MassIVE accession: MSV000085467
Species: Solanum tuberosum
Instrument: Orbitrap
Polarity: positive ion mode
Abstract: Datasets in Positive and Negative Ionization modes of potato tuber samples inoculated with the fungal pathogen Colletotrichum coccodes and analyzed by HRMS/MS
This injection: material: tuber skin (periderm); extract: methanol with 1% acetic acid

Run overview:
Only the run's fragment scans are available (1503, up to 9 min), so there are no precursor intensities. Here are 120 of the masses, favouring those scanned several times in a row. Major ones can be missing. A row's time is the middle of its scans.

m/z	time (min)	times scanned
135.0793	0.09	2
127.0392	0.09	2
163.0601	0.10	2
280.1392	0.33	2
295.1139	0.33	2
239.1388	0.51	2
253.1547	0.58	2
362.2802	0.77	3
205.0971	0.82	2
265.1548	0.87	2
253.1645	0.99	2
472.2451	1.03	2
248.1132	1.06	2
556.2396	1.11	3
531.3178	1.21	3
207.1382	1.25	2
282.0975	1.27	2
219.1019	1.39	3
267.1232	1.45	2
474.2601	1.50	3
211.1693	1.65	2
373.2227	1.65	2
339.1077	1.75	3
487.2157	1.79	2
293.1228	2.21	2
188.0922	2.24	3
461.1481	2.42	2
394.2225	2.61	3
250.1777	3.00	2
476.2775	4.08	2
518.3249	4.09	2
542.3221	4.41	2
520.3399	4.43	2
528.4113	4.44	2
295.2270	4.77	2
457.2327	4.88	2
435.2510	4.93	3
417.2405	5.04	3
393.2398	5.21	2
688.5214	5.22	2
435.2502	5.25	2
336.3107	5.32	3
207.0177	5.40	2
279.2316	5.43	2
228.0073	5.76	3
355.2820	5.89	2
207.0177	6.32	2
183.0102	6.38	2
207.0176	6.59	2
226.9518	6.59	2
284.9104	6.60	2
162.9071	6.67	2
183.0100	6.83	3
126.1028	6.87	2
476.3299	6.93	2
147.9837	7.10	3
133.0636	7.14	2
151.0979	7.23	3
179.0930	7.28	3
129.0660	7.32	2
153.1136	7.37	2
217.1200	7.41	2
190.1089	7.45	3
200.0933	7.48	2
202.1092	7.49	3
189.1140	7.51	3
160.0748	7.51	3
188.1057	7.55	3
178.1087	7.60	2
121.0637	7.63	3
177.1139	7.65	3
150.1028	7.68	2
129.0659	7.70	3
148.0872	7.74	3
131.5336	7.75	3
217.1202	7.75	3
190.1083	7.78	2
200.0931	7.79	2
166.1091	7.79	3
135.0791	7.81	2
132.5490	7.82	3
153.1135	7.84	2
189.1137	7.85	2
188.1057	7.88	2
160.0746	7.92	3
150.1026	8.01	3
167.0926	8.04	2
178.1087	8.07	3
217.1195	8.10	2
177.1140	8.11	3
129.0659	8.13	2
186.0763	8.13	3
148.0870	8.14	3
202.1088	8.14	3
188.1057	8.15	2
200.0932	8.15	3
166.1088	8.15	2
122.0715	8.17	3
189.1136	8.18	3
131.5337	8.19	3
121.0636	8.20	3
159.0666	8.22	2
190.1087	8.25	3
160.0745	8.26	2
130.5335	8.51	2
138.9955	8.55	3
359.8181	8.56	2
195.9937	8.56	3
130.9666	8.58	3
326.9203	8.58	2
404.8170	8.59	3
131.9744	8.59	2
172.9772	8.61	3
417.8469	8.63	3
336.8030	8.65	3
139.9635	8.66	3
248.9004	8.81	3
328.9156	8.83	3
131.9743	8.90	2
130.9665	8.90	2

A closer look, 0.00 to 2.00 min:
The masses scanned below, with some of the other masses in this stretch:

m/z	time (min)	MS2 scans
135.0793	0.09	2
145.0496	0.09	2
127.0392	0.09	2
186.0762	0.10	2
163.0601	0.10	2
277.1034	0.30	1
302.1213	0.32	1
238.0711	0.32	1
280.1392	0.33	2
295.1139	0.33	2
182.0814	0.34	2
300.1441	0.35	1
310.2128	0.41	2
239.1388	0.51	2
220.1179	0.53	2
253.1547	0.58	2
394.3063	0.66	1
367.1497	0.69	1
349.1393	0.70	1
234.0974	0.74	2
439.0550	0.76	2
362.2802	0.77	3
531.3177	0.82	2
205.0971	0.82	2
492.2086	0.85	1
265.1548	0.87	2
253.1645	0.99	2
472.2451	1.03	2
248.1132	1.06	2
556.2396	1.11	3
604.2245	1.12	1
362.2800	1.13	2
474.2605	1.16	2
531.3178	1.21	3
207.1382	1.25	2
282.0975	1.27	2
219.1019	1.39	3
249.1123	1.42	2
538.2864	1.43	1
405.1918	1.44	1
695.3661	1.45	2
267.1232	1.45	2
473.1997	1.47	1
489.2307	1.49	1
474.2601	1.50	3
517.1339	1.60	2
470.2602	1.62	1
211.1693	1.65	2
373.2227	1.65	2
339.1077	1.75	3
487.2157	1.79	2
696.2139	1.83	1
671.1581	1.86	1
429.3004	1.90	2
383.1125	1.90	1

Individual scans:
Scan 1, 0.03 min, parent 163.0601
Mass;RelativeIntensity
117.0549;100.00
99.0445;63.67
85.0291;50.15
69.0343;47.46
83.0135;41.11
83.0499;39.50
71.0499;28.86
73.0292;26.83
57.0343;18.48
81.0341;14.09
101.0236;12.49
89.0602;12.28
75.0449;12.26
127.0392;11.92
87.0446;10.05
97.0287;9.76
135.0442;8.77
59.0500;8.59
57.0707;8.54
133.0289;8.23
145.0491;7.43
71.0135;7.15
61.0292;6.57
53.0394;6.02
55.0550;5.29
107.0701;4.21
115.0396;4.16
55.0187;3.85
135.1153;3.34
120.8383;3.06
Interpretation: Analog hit: Glucono-1,5-lactone | O=C1OC(CO)C(O)C(O)C1O | [M+H]+ | delta -15.9949 | -O. Likely C6H10O5, observed as [M+H]+. The scaffold is a hypothesis.
Peaks:
  53.0394 = C4H5+
  55.0187 = C3H3O+
  55.0550 = C4H7+
  57.0343 = C3H5O+
  57.0707 = C4H9+
  59.0500 = C3H7O+
  61.0292 = C2H5O2+
  69.0343 = C4H5O+ (C2H6O4 lost)
  71.0135 = C3H3O2+ (C3H8O3 lost)
  71.0499 = C4H7O+ (C2H4O4 lost)
  73.0292 = C3H5O2+ (C3H6O3 lost)
  75.0449 = C3H7O2+ (C3H4O3 lost)
  81.0341 = C5H5O+
  83.0135 = C4H3O2+
  83.0499 = C5H7O+ (CH4O4 lost)
  85.0291 = C4H5O2+ (C2H6O3 lost)
  87.0446 = C4H7O2+ (C2H4O3 lost)
  97.0287 = C5H5O2+
  99.0445 = C5H7O2+ (CH2O2 + H2O lost)
  115.0396 = C5H7O3+ (CH4O2 lost)
  117.0549 = C5H9O3+ (CH2O2 lost)
  127.0392 = C6H7O3+ (2 H2O lost)

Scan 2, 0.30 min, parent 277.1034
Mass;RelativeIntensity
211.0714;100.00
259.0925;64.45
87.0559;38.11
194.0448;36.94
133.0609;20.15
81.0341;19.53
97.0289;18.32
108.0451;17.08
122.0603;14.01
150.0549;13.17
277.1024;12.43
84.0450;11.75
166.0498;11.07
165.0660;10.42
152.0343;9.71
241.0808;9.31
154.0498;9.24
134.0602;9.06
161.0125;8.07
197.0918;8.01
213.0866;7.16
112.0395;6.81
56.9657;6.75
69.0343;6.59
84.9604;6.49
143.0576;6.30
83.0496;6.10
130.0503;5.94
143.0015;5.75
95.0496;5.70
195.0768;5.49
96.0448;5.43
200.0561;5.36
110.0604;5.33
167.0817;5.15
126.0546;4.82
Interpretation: Composition C10H17N2O7+; not identified further. Likely class: Carboxylic acids and derivatives.
Peaks:
  69.0343 = C4H5O+
  81.0341 = C5H5O+
  83.0496 = C5H7O+
  84.0450 = C4H6NO+
  87.0559 = C3H7N2O+
  95.0496 = C6H7O+
  96.0448 = C5H6NO+
  97.0289 = C5H5O2+
  108.0451 = C6H6NO+
  110.0604 = C6H8NO+
  112.0395 = C5H6NO2+
  122.0603 = C7H8NO+
  126.0546 = C6H8NO2+
  130.0503 = C5H8NO3+
  133.0609 = C4H9N2O3+
  134.0602 = C8H8NO+
  150.0549 = C8H8NO2+
  152.0343 = C7H6NO3+
  154.0498 = C7H8NO3+
  165.0660 = C8H9N2O2+
  166.0498 = C8H8NO3+
  167.0817 = C8H11N2O2+
  194.0448 = C9H8NO4+
  195.0768 = C9H11N2O3+
  197.0918 = C9H13N2O3+ (CH4O4 lost)
  200.0561 = C8H10NO5+ (C2H7NO2 lost)
  211.0714 = C9H11N2O4+
  213.0866 = C9H13N2O4+ (CH2O2 + H2O lost)
  259.0925 = C10H15N2O6+ (H2O lost)
  277.1024 = precursor

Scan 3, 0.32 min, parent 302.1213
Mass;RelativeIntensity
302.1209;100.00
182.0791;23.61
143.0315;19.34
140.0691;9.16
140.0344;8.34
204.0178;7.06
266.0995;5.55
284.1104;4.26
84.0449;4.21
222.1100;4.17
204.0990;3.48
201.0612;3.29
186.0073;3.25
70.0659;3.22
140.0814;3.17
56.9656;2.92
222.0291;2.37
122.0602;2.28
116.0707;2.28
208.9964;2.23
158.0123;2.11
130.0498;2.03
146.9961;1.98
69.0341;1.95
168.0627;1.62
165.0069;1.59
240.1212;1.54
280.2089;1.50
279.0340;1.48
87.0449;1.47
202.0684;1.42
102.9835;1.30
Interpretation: C11H21NNaO7+; most likely C11H21NO7 as [M+Na]+. No structure assigned.
Structure candidates for C11H21NO7 [M+Na]+, most likely first:
  CC(C)C(NC(C=O)C(O)C(O)C(O)CO)C(=O)O 0.12
  N-(1-deoxy-fructopyranos-1-yl)-valine betaine, CC(C)C(NCC1(O)OCC(O)C(O)C1O)C(=O)O 0.05
  not listed 0.83
Peaks:
  69.0341 = C4H5O+
  70.0659 = C4H8N+
  84.0449 = C4H6NO+
  87.0449 = C4H7O2+
  116.0707 = C5H10NO2+
  122.0602 = C7H8NO+
  130.0498 = C5H8NO3+
  140.0344 = C6H6NO3+
  140.0691 = C5H11NNaO2+
  143.0315 = C4H8NaO4+
  168.0627 = C6H11NNaO3+
  182.0791 = C7H13NNaO3+
  202.0684 = C6H13NNaO5+
  222.1100 = C10H17NNaO3+ (CH4O4 lost)
  240.1212 = C10H19NNaO4+ (CH2O3 lost)
  284.1104 = C11H19NNaO6+ (H2O lost)
  302.1209 = precursor

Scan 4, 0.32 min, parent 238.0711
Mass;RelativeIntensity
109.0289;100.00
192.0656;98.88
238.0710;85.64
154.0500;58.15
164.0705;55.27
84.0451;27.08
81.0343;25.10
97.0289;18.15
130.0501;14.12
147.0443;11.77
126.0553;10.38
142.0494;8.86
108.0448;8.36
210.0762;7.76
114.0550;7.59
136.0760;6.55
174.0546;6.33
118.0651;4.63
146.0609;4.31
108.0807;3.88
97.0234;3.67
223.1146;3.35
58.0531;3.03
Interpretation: Composition C11H12NO5+; not identified further.
Peaks:
  81.0343 = C5H5O+
  84.0451 = C4H6NO+
  97.0289 = C5H5O2+
  108.0448 = C6H6NO+
  109.0289 = C6H5O2+
  114.0550 = C5H8NO2+
  118.0651 = C8H8N+
  126.0553 = C6H8NO2+
  130.0501 = C5H8NO3+
  136.0760 = C8H10NO+
  142.0494 = C6H8NO3+ (C5H4O2 lost)
  146.0609 = C9H8NO+ (C2H4O4 lost)
  147.0443 = C9H7O2+ (C2H5NO3 lost)
  154.0500 = C7H8NO3+ (C4H4O2 lost)
  164.0705 = C9H10NO2+ (C2H2O3 lost)
  174.0546 = C10H8NO2+ (CH2O2 + H2O lost)
  192.0656 = C10H10NO3+ (CH2O2 lost)
  210.0762 = C10H12NO4+ (CO lost)
  238.0710 = precursor

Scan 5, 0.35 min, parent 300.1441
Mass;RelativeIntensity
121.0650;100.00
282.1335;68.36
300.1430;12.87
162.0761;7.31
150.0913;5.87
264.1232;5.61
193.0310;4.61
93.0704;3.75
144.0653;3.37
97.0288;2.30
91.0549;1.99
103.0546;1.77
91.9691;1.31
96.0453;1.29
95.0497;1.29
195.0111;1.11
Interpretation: C14H22NO6+; most likely C14H21NO6 as [M+H]+. No structure assigned.
Structure candidates for C14H21NO6 [M+H]+, most likely first:
  Oc1ccc(CCNCC2(O)OCC(O)C(O)C2O)cc1 (in silico) 0.06
  OCC1OC(O)(CNCCc2ccc(O)cc2)C(O)C1O (in silico) 0.05
  not listed 0.89
Peaks:
  121.0650 = C8H9O+
  150.0913 = C9H12NO+
  162.0761 = C6H12NO4+
  264.1232 = C14H18NO4+ (2 H2O lost)
  282.1335 = C14H20NO5+ (H2O lost)
  300.1430 = precursor

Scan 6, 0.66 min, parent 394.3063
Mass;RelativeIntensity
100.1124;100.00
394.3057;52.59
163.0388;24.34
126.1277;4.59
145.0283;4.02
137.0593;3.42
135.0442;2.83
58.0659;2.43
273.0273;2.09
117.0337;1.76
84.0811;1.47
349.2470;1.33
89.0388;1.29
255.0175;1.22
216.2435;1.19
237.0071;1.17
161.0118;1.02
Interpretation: Ion C22H40N3O3+; neutral C22H39N3O3, RDBE 5; structure open.
Peaks:
  100.1124 = C6H14N+
  126.1277 = C8H16N+
  145.0283 = C9H5O2+
  163.0388 = C9H7O3+
  394.3057 = precursor

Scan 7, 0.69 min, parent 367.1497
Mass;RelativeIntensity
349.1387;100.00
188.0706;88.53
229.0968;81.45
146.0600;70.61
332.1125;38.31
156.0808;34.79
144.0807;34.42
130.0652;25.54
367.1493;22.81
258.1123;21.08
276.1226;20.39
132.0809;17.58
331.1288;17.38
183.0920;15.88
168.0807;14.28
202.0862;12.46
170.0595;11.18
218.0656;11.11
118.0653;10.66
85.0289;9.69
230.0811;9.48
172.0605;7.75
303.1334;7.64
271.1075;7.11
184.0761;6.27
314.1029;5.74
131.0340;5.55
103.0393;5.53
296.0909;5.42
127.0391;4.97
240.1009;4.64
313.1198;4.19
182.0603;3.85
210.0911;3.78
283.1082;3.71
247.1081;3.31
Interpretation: Likely 1-beta-D-Glucopyranosyl-L-tryptophan, NC(Cc1cn(C2OC(CO)C(O)C(O)C2O)c2ccccc12)C(=O)O or a close isomer (C17H22N2O7, [M+H]+).
Peaks:
  85.0289 = C4H5O2+
  103.0393 = C4H7O3+
  118.0653 = C8H8N+
  127.0391 = C6H7O3+
  130.0652 = C9H8N+
  131.0340 = C5H7O4+
  132.0809 = C9H10N+
  144.0807 = C10H10N+
  146.0600 = C9H8NO+
  156.0808 = C11H10N+
  168.0807 = C12H10N+
  170.0595 = C11H8NO+
  172.0605 = C7H10NO4+
  183.0920 = C12H11N2+
  184.0761 = C12H10NO+
  188.0706 = C11H10NO2+
  202.0862 = C12H12NO2+
  218.0656 = C8H12NO6+
  229.0968 = C13H13N2O2+
  230.0811 = C13H12NO3+
  258.1123 = C15H16NO3+
  271.1075 = C15H15N2O3+
  276.1226 = C15H18NO4+ (C2H5NO3 lost)
  296.0909 = C17H14NO4+
  303.1334 = C16H19N2O4+ (CH2O2 + H2O lost)
  313.1198 = C17H17N2O4+ (3 H2O lost)
  314.1029 = C17H16NO5+ (2 H2O + NH3 lost)
  331.1288 = C17H19N2O5+ (2 H2O lost)
  332.1125 = C17H18NO6+ (H2O + NH3 lost)
  349.1387 = C17H21N2O6+ (H2O lost)
  367.1493 = precursor

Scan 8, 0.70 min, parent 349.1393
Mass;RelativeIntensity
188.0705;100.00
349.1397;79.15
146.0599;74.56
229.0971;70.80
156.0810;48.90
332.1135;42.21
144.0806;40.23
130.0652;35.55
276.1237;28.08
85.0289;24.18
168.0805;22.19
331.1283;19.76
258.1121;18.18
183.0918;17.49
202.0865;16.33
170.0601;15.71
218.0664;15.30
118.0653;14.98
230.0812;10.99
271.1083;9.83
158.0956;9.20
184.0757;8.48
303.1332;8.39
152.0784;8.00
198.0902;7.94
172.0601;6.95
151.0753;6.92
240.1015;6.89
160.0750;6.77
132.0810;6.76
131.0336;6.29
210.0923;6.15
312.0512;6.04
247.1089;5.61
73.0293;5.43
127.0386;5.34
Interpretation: Appears at about the same time as scan 7, and the two masses fit one molecule, C17H22N2O7, as [M+H]+ there and [M+H-H2O]+ here. The ion is then C17H21N2O6+.
Peaks:
  73.0293 = C3H5O2+
  85.0289 = C4H5O2+
  118.0653 = C8H8N+
  127.0386 = C6H7O3+
  130.0652 = C9H8N+
  131.0336 = C5H7O4+
  132.0810 = C9H10N+
  144.0806 = C10H10N+
  146.0599 = C9H8NO+
  151.0753 = C9H11O2+
  156.0810 = C11H10N+
  168.0805 = C12H10N+
  170.0601 = C11H8NO+
  172.0601 = C7H10NO4+
  183.0918 = C12H11N2+
  184.0757 = C12H10NO+
  188.0705 = C11H10NO2+
  202.0865 = C12H12NO2+
  210.0923 = C14H12NO+
  218.0664 = C8H12NO6+
  229.0971 = C13H13N2O2+
  230.0812 = C13H12NO3+
  240.1015 = C15H14NO2+
  247.1089 = C13H15N2O3+
  258.1121 = C15H16NO3+ (C2H5NO3 lost)
  271.1083 = C15H15N2O3+ (C2H6O3 lost)
  276.1237 = C15H18NO4+ (C2H3NO2 lost)
  303.1332 = C16H19N2O4+ (CH2O2 lost)
  331.1283 = C17H19N2O5+ (H2O lost)
  332.1135 = C17H18NO6+ (NH3 lost)
  349.1397 = precursor

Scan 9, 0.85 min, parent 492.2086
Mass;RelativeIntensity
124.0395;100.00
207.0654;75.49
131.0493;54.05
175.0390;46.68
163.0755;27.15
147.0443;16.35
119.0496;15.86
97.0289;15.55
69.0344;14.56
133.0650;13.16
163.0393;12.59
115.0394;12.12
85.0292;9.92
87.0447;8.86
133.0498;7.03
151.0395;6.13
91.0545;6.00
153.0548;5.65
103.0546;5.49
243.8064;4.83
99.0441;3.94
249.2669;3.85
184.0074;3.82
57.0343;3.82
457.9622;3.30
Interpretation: Best ion formula, uncertain: C21H34NO12+.
Peaks:
  69.0344 = C4H5O+
  85.0292 = C4H5O2+
  87.0447 = C4H7O2+
  91.0545 = C7H7+
  97.0289 = C5H5O2+
  103.0546 = C8H7+
  115.0394 = C5H7O3+
  119.0496 = C8H7O+
  131.0493 = C9H7O+
  133.0498 = C5H9O4+
  133.0650 = C9H9O+
  147.0443 = C9H7O2+
  151.0395 = C8H7O3+
  153.0548 = C8H9O3+
  163.0393 = C9H7O3+
  163.0755 = C10H11O2+
  175.0390 = C10H7O3+
  207.0654 = C11H11O4+

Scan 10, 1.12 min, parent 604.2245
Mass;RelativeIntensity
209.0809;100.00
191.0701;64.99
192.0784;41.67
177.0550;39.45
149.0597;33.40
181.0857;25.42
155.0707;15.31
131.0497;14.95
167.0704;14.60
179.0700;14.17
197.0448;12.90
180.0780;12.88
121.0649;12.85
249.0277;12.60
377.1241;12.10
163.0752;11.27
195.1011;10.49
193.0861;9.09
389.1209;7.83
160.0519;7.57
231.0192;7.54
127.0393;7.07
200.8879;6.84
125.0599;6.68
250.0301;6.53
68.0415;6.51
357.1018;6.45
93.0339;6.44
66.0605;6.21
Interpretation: C26H38NO15+; most likely C26H34O15 as [M+NH4]+. No structure assigned.
Peaks:
  93.0339 = C6H5O+
  121.0649 = C8H9O+
  125.0599 = C7H9O2+
  127.0393 = C6H7O3+
  131.0497 = C9H7O+
  149.0597 = C9H9O2+
  155.0707 = C8H11O3+
  163.0752 = C10H11O2+
  167.0704 = C9H11O3+
  177.0550 = C10H9O3+
  179.0700 = C10H11O3+
  180.0780 = C10H12O3+•
  181.0857 = C10H13O3+
  191.0701 = C11H11O3+
  192.0784 = C11H12O3+•
  193.0861 = C11H13O3+
  195.1011 = C11H15O3+
  197.0448 = C9H9O5+
  209.0809 = C11H13O4+
  249.0277 = C11H7NO6+•
  357.1018 = C12H21O12+
  377.1241 = C19H21O8+

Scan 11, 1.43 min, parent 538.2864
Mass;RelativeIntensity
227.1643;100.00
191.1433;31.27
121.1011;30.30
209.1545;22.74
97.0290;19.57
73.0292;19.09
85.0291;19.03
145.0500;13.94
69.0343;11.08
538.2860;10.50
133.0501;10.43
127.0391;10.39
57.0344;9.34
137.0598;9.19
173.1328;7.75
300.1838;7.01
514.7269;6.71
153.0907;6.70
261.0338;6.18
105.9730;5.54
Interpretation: C24H44NO12+; most likely C24H40O12 as [M+NH4]+. No structure assigned.
Peaks:
  57.0344 = C3H5O+
  69.0343 = C4H5O+
  73.0292 = C3H5O2+
  85.0291 = C4H5O2+
  97.0290 = C5H5O2+
  121.1011 = C9H13+
  127.0391 = C6H7O3+
  133.0501 = C5H9O4+
  137.0598 = C8H9O2+
  145.0500 = C6H9O4+
  153.0907 = C9H13O2+
  173.1328 = C13H17+
  191.1433 = C13H19O+
  209.1545 = C13H21O2+
  227.1643 = C13H23O3+
  538.2860 = precursor

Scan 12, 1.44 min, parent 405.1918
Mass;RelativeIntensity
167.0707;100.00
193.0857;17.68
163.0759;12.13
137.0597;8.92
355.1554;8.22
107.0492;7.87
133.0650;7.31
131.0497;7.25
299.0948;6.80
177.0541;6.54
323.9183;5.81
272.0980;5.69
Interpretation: Composition C22H29O7+; not identified further.
Peaks:
  107.0492 = C7H7O+
  131.0497 = C9H7O+
  133.0650 = C9H9O+
  137.0597 = C8H9O2+
  163.0759 = C10H11O2+
  167.0707 = C9H11O3+
  177.0541 = C10H9O3+
  193.0857 = C11H13O3+
  355.1554 = C21H23O5+

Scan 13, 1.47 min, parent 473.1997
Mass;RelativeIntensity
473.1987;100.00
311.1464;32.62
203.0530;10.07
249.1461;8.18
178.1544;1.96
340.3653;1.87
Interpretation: C20H34NaO11+; most likely C20H34O11 as [M+Na]+. No structure assigned.
Structure candidates for C20H34O11 [M+Na]+, most likely first:
  CC(CC=CCC(C)C(CC(=O)O)OC1OC(CO)C(O)C(O)C1O)C(O)CC(=O)O 0.10
  not listed 0.90
Peaks:
  203.0530 = C6H12NaO6+
  249.1461 = C13H22NaO3+
  311.1464 = C14H24NaO6+
  473.1987 = precursor

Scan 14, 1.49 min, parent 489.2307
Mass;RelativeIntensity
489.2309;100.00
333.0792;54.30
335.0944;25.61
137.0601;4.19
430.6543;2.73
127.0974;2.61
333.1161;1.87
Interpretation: C21H38NaO11+; most likely C21H38O11 as [M+Na]+. No structure assigned.
Peaks:
  137.0601 = C8H9O2+
  333.0792 = C11H18NaO10+
  335.0944 = C11H20NaO10+
  489.2309 = precursor

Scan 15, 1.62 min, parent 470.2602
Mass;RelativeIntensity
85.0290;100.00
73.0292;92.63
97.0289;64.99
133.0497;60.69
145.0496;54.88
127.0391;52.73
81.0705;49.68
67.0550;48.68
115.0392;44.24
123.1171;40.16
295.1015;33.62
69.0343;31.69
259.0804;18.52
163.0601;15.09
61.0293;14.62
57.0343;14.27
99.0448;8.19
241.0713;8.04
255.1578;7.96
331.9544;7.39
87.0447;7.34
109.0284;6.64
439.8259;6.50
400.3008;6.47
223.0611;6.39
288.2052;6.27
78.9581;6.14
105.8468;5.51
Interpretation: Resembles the [M+NH4]+ spectrum of 2-octoxy-6-[[(2S,3R,4S,5R)-3,4,5-trihydroxyoxan-2-yl]oxymethyl]oxane-3,4,5-triol (CCCCCCCCOC1OC(COC2OCC(O)C(O)C2O)C(O)C(O)C1O, m/z 442.2647); the precursor differs by +CO. Ion C20H40NO11+, neutral C20H36O11. The formula is firmer than the structure.
Peaks:
  57.0343 = C3H5O+
  61.0293 = C2H5O2+
  69.0343 = C4H5O+
  73.0292 = C3H5O2+
  85.0290 = C4H5O2+
  87.0447 = C4H7O2+
  97.0289 = C5H5O2+
  99.0448 = C5H7O2+
  109.0284 = C6H5O2+
  115.0392 = C5H7O3+
  127.0391 = C6H7O3+
  133.0497 = C5H9O4+
  145.0496 = C6H9O4+
  163.0601 = C6H11O5+
  223.0611 = C11H11O5+
  241.0713 = C11H13O6+
  295.1015 = C11H19O9+

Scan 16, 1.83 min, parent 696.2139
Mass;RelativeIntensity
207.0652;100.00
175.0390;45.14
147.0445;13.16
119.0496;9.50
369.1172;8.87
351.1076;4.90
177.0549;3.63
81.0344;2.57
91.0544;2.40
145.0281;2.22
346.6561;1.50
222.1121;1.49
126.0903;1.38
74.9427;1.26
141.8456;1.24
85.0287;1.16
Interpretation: Best ion formula, uncertain: C31H38NO17+.
Peaks:
  119.0496 = C8H7O+
  147.0445 = C9H7O2+
  175.0390 = C10H7O3+
  207.0652 = C11H11O4+
  351.1076 = C17H19O8+
  369.1172 = C17H21O9+

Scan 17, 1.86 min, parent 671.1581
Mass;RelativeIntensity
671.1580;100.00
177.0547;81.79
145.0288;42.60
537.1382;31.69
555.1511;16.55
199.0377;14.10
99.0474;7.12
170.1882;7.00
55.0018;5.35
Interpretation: Best ion formula, uncertain: C30H32NaO16+.
Peaks:
  145.0288 = C9H5O2+
  177.0547 = C10H9O3+
  199.0377 = C10H8NaO3+
  671.1580 = precursor

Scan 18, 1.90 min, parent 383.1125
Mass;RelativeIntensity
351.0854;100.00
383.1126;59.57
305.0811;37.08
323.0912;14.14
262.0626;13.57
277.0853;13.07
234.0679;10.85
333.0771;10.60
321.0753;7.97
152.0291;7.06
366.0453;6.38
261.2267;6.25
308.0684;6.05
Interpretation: Best ion formula, uncertain: C21H19O7+.
Peaks:
  234.0679 = C16H10O2+•
  262.0626 = C17H10O3+•
  277.0853 = C18H13O3+
  305.0811 = C19H13O4+ (C2H6O3 lost)
  321.0753 = C19H13O5+ (C2H6O2 lost)
  323.0912 = C19H15O5+ (C2H4O2 lost)
  333.0771 = C20H13O5+
  351.0854 = C20H15O6+ (CH4O lost)
  383.1126 = precursor

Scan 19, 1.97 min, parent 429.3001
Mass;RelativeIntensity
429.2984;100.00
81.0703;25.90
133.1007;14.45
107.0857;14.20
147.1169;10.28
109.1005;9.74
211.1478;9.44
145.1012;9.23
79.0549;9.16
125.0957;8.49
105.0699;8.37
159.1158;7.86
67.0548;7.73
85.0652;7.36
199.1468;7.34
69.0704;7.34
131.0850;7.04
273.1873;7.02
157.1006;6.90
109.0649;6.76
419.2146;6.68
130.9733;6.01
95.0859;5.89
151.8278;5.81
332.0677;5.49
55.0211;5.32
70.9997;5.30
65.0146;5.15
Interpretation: Composition C27H41O4+; not identified further.
Structure candidates for C27H40O4 [M+H]+, most likely first:
  17(20)-Dehydrocryptogenin, CC(C(=O)CCC(C)CO)=C1C(=O)CC2C3CC=C4CC(O)CCC4(C)C3CCC12C 0.07
  1,25-Dihydroxy-24-oxo-16-ene-vitamin D3, C=C1C(=CC=C2CCCC3(C)C(C(C)CCC(=O)C(C)(C)O)=CCC23)CC(O)CC1O 0.04
  COC(=O)C=CC(C)C1=CCC2C3CCC4CC(OC(C)=O)CCC4(C)C3CCC12C 0.04
  not listed 0.85
Peaks:
  67.0548 = C5H7+
  69.0704 = C5H9+
  79.0549 = C6H7+
  81.0703 = C6H9+
  85.0652 = C5H9O+
  95.0859 = C7H11+
  105.0699 = C8H9+
  107.0857 = C8H11+
  109.0649 = C7H9O+
  109.1005 = C8H13+
  125.0957 = C8H13O+
  131.0850 = C10H11+
  133.1007 = C10H13+
  145.1012 = C11H13+
  147.1169 = C11H15+
  157.1006 = C12H13+
  211.1478 = C16H19+
  429.2984 = precursor

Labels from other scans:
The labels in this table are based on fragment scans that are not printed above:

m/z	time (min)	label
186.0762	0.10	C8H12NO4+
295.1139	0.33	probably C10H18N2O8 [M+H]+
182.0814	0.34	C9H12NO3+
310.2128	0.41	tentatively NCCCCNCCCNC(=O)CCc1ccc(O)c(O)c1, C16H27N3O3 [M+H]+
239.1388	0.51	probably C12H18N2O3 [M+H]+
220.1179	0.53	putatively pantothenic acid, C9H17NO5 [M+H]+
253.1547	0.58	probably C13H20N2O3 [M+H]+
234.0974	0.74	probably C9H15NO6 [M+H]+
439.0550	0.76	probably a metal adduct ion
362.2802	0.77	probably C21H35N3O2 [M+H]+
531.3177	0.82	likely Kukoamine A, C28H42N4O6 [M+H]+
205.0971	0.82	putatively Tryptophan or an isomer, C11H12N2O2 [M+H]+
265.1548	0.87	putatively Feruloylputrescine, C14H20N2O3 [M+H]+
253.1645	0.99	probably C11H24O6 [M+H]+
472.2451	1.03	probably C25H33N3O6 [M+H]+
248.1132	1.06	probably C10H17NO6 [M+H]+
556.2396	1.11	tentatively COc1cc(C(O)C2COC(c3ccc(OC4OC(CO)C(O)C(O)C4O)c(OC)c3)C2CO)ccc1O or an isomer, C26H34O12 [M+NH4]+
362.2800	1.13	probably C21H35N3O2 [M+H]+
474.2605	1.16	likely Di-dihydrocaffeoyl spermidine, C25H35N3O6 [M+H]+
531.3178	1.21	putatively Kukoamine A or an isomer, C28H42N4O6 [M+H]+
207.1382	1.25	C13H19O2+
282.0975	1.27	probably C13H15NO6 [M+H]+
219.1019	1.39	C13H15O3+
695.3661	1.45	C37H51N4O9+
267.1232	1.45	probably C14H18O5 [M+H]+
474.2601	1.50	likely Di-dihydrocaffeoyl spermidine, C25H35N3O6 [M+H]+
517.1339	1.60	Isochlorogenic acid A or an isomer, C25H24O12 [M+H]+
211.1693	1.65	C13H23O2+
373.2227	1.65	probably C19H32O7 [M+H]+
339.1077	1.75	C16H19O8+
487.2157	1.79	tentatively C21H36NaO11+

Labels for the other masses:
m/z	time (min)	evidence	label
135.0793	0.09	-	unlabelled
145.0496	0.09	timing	probably [M+H-H2O]+ of the molecule that gives 163.0601 (C6H10O5)
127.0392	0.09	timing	probably [M+H-2H2O]+ of the molecule that gives 163.0601 (C6H10O5)
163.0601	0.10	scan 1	probably C6H10O5 [M+H]+
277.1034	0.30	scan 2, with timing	probably [M+H-H2O]+ of the molecule that gives 295.1139 (C10H18N2O8)
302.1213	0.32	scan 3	probably C11H21NO7 [M+Na]+
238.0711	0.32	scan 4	C11H12NO5+
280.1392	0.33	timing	probably [M+H]+ of the molecule that gives 302.1213 (C11H21NO7)
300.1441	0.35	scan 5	probably C14H21NO6 [M+H]+
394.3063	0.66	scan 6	C22H40N3O3+
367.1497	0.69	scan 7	likely 1-beta-D-Glucopyranosyl-L-tryptophan or an isomer, C17H22N2O7 [M+H]+
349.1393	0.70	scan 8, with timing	probably [M+H-H2O]+ of the molecule that gives 367.1497 (likely 1-beta-D-Glucopyranosyl-L-tryptophan or an isomer)
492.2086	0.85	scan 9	tentatively C21H34NO12+
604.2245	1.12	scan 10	probably C26H34O15 [M+NH4]+
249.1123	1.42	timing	probably [M+H-H2O]+ of the molecule that gives 267.1232 (C14H18O5)
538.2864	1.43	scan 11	probably C24H40O12 [M+NH4]+
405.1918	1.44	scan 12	C22H29O7+
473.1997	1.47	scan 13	probably C20H34O11 [M+Na]+
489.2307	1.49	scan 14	probably C21H38O11 [M+Na]+
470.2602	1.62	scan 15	probably C20H36O11 [M+NH4]+
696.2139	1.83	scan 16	tentatively C31H38NO17+
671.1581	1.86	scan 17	tentatively C30H32NaO16+
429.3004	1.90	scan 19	C27H41O4+
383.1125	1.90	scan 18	tentatively C21H19O7+

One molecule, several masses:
- At 0.10 min, 3 masses probably come from one molecule, C6H10O5: 163.0601 [M+H]+, 145.0496 [M+H-H2O]+ and 127.0392 [M+H-2H2O]+.
- At 0.32 min, 2 masses probably come from one molecule, C11H21NO7: 302.1213 [M+Na]+ and 280.1392 [M+H]+.
- At 0.33 min, 2 masses probably come from one molecule, C10H18N2O8: 295.1139 [M+H]+ and 277.1034 [M+H-H2O]+.
- At 0.69 min, 2 masses probably come from one molecule, likely 1-beta-D-Glucopyranosyl-L-tryptophan or an isomer (C17H22N2O7): 367.1497 [M+H]+ and 349.1393 [M+H-H2O]+.
- At 1.45 min, 2 masses probably come from one molecule, C14H18O5: 267.1232 [M+H]+ and 249.1123 [M+H-H2O]+.